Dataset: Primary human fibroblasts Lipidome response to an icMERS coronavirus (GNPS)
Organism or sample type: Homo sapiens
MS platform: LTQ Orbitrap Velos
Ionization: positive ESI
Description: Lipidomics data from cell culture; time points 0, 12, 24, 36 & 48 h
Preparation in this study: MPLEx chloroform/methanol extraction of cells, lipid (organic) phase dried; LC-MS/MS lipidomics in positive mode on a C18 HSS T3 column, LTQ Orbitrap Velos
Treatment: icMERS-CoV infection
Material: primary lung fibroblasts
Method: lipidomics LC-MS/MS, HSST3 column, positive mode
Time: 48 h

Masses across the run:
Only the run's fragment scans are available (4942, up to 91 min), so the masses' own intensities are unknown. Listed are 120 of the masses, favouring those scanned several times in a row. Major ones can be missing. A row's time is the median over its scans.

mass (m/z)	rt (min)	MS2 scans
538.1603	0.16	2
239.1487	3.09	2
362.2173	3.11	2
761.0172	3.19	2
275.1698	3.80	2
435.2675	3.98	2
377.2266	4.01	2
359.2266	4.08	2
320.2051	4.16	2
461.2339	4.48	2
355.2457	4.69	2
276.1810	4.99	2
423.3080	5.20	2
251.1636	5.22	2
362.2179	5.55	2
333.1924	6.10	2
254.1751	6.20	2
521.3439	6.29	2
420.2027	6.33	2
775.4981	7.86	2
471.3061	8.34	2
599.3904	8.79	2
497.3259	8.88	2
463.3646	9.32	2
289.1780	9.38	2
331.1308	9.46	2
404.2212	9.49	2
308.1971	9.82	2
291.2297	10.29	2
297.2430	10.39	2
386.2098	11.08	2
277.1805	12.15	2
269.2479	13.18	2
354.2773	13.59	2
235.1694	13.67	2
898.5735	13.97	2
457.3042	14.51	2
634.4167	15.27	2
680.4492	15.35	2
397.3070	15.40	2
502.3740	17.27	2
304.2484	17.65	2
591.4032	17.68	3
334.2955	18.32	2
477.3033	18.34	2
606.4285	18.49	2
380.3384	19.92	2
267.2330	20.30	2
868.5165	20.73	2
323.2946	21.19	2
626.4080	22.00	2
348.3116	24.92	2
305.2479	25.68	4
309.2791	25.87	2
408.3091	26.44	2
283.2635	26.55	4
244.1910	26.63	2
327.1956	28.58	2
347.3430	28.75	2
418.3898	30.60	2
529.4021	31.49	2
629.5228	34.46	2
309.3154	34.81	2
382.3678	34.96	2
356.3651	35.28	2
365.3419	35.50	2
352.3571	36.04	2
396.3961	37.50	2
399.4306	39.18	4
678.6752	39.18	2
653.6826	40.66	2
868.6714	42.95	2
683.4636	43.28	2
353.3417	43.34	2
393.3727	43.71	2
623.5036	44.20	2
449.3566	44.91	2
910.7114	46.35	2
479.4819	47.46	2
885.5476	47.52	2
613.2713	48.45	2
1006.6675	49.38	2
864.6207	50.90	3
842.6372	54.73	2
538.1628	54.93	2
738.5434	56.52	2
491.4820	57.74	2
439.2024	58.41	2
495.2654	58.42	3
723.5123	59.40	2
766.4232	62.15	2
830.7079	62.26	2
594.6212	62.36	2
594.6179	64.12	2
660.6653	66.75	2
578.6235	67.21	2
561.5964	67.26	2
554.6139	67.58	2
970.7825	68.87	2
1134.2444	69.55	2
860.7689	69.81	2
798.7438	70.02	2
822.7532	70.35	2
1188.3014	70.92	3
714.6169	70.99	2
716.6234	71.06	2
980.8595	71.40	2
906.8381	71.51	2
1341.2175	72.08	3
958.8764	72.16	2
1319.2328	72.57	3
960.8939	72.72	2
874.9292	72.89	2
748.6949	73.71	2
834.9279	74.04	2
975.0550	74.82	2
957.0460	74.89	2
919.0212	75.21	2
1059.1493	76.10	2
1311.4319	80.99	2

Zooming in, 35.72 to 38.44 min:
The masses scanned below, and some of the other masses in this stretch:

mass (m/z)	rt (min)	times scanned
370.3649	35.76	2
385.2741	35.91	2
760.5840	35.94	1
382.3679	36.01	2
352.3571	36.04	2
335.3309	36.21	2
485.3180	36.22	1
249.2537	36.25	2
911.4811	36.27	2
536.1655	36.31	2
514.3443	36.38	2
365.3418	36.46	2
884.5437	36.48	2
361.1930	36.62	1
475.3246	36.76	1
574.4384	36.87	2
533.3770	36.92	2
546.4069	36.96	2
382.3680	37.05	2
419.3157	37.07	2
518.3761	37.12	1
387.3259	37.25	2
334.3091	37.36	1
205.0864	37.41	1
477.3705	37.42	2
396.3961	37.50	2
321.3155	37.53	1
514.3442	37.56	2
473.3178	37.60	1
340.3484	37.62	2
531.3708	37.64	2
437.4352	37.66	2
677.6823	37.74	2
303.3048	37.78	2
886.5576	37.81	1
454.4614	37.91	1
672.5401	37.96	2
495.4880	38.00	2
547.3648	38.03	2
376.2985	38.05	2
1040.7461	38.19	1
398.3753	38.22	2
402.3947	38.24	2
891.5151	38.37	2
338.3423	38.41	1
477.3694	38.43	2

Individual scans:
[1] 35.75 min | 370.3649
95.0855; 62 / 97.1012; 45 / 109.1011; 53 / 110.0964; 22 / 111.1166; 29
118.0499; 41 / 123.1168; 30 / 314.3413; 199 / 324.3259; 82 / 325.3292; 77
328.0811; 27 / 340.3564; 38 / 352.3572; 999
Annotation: Small ions: 109.1011 C8H13+, 95.0855 C7H11+.

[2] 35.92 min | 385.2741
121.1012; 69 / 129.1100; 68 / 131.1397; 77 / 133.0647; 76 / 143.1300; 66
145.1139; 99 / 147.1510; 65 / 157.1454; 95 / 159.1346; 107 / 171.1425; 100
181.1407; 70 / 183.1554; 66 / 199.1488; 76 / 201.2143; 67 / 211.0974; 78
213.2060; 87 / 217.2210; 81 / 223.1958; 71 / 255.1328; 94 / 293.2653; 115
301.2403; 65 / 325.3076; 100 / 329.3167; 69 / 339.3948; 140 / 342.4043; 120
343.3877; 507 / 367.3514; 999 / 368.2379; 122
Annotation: Best ion formula, uncertain: C25H37O3+. Some main peaks are unassigned, so the spectrum may be mixed.

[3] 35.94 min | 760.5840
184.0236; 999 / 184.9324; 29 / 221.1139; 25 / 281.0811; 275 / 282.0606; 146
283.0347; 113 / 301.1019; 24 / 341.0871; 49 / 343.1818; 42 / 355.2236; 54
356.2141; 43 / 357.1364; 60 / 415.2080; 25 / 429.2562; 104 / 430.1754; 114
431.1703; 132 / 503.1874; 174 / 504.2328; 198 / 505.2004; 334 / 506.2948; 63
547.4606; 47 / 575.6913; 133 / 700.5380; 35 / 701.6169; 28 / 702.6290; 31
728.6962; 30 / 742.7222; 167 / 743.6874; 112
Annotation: Best ion formula, uncertain: C42H83NO8P+.

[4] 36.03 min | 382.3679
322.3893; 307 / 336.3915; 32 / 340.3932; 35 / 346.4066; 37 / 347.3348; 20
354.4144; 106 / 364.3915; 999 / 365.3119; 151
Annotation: Best ion formula, uncertain: C24H48NO2+. Some main peaks are unassigned, so the spectrum may be mixed.

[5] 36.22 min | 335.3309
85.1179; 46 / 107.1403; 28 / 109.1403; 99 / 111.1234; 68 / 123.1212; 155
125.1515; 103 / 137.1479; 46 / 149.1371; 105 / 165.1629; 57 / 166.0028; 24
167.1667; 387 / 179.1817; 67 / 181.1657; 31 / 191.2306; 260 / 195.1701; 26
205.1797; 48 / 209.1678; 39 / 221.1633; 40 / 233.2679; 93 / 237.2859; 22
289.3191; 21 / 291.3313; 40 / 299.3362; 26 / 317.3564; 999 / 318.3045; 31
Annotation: The ion is C23H43O+. A better scan would help confirm this. Some main peaks are unassigned, so the spectrum may be mixed.

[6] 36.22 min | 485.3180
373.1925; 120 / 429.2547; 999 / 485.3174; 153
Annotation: Best ion formula, uncertain: C30H46O3P+. Class: Benzene and substituted derivatives.
Assigned peaks: 485.3174 C30H46O3P+ precursor; 429.2547 C26H38O3P+ (loss of C4H8); 373.1925 C22H30O3P+

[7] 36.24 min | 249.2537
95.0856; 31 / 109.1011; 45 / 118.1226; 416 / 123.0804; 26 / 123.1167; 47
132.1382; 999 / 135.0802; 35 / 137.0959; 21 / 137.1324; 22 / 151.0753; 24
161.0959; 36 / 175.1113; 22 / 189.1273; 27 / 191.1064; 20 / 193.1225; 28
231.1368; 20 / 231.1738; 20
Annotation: Small ions: 132.1382 C7H18NO+, 118.1226 C6H16NO+.

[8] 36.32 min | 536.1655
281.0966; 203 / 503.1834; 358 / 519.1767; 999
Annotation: Reads as siloxane background ion. A better scan would help confirm this.

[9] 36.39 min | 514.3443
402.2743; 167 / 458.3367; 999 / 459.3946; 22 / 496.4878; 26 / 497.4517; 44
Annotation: Best ion formula, uncertain: C31H49NO3P+. Another ion of the same compound would help confirm this. Some main peaks are unassigned, so the spectrum may be mixed.

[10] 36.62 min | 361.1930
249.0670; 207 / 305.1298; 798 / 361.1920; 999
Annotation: Ion C21H30O3P+, likely [M+H]+ of C21H29O3P; structure open. Class: Benzene and substituted derivatives.
Assigned peaks: 361.1920 C21H30O3P+ precursor; 305.1298 C17H22O3P+ (loss of C4H8); 249.0670 C13H14O3P+
Chance of each structure for C21H29O3P [M+H]+: CC(C)(C)c1ccc(OP(C)(=O)Oc2ccc(C(C)(C)C)cc2)cc1 0.20; CC(C)(C)c1ccccc1OP(C)(=O)Oc1ccccc1C(C)(C)C (in silico) 0.04; something else 0.76

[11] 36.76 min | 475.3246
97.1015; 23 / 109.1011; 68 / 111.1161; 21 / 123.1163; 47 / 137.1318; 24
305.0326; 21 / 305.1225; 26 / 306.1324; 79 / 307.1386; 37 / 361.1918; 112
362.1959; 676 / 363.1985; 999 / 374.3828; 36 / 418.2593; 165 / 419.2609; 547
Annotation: Mass differences fit C4H8 to 419.2609. Small ions: 109.1011 C8H13+.

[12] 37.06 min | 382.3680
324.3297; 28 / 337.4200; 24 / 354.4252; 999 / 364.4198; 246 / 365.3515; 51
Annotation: Best ion formula, uncertain: C24H48NO2+. Some main peaks are unassigned, so the spectrum may be mixed.

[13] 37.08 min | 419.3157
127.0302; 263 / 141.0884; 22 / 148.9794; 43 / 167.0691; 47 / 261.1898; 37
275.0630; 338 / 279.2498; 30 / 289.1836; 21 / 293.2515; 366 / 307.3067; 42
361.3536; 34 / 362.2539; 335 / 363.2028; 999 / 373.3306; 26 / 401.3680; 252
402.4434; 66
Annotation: Best ion formula, uncertain: C26H43O4+. A better scan would help confirm this. Some main peaks are unassigned, so the spectrum may be mixed.

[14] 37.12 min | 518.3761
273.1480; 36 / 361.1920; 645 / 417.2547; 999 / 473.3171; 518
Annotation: Mass differences fit C2H7N to 473.3171. Formula candidates: C31H53NO3P+ 0.12.

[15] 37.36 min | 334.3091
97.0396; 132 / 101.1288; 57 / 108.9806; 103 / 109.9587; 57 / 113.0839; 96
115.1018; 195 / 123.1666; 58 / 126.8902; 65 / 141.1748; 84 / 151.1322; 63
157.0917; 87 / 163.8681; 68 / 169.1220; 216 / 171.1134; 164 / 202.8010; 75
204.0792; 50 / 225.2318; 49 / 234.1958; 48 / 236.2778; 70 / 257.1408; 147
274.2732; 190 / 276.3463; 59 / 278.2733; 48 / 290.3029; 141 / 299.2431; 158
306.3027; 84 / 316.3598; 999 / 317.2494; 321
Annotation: Best ion formula, uncertain: C22H40NO+. A better scan would help confirm this.

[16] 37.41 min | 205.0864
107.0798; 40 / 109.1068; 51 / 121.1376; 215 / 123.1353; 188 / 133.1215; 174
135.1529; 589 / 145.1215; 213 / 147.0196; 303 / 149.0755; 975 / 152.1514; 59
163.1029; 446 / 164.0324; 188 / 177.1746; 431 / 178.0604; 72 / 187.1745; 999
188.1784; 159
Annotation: Best ion formula, uncertain: C12H13O3+. A better scan would help confirm this. Some main peaks are unassigned, so the spectrum may be mixed.

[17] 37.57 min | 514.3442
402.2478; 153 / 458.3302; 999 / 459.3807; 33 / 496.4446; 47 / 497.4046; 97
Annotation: Best ion formula, uncertain: C31H49NO3P+. Another ion of the same compound would help confirm this.

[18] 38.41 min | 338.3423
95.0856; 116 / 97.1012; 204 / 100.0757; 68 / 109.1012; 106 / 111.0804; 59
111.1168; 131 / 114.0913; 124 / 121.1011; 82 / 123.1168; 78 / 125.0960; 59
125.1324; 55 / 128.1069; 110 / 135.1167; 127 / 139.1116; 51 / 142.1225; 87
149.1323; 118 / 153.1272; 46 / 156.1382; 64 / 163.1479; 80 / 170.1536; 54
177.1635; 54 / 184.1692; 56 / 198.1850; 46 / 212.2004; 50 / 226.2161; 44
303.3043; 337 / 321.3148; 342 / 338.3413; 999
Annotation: The ion is C22H44NO+. Class: Fatty Acyls.
Assigned peaks: 338.3413 C22H44NO+ precursor; 321.3148 C22H41O+ (loss of NH3); 303.3043 C22H39+ (loss of H2O + NH3); 226.2161 C14H28NO+; 212.2004 C13H26NO+; 198.1850 C12H24NO+; 184.1692 C11H22NO+; 177.1635 C13H21+; 170.1536 C10H20NO+; 163.1479 C12H19+; 156.1382 C9H18NO+; 153.1272 C10H17O+; 149.1323 C11H17+; 142.1225 C8H16NO+; 139.1116 C9H15O+; 135.1167 C10H15+; 128.1069 C7H14NO+; 125.1324 C9H17+; 125.0960 C8H13O+; 123.1168 C9H15+; 121.1011 C9H13+; 114.0913 C6H12NO+; 111.1168 C8H15+; 111.0804 C7H11O+; 109.1012 C8H13+; 100.0757 C5H10NO+; 97.1012 C7H13+; 95.0856 C7H11+

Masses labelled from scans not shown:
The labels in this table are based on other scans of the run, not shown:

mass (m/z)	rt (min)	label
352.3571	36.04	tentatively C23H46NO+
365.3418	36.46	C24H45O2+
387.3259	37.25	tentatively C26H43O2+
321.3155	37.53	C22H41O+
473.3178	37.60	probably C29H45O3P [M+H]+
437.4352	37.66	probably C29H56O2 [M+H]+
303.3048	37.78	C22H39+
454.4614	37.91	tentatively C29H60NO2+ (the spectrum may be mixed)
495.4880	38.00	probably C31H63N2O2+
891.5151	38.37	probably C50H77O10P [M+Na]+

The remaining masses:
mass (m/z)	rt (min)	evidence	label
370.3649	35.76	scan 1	unassigned
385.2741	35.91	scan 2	tentatively C25H37O3+ (the spectrum may be mixed)
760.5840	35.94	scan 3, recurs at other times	tentatively C42H83NO8P+ (perhaps background, or a peak's tail)
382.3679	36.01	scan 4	tentatively C24H48NO2+ (the spectrum may be mixed)
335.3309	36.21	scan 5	probably C23H43O+ (the spectrum may be mixed)
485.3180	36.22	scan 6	tentatively C30H46O3P+
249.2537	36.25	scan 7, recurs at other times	unassigned (perhaps background, or a peak's tail)
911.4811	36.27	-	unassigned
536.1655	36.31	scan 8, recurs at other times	probably a siloxane background ion (perhaps background, or a peak's tail)
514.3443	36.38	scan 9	tentatively C31H49NO3P+ (the spectrum may be mixed)
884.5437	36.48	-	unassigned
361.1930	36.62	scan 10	probably C21H29O3P [M+H]+
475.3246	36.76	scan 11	unassigned
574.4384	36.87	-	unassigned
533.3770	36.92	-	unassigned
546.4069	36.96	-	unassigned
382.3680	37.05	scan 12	tentatively C24H48NO2+ (the spectrum may be mixed)
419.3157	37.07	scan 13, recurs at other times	tentatively C26H43O4+ (the spectrum may be mixed) (perhaps background, or a peak's tail)
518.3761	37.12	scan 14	unassigned
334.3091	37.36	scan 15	tentatively C22H40NO+
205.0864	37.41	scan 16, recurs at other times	tentatively C12H13O3+ (the spectrum may be mixed) (perhaps background, or a peak's tail)
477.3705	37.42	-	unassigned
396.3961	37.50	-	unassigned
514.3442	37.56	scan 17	tentatively C31H49NO3P+
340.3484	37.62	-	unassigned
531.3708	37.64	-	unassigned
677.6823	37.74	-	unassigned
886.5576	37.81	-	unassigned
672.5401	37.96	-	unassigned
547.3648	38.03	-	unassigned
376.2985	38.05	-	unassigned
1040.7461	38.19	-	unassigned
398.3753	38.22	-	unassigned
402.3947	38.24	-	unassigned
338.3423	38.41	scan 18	C22H44NO+
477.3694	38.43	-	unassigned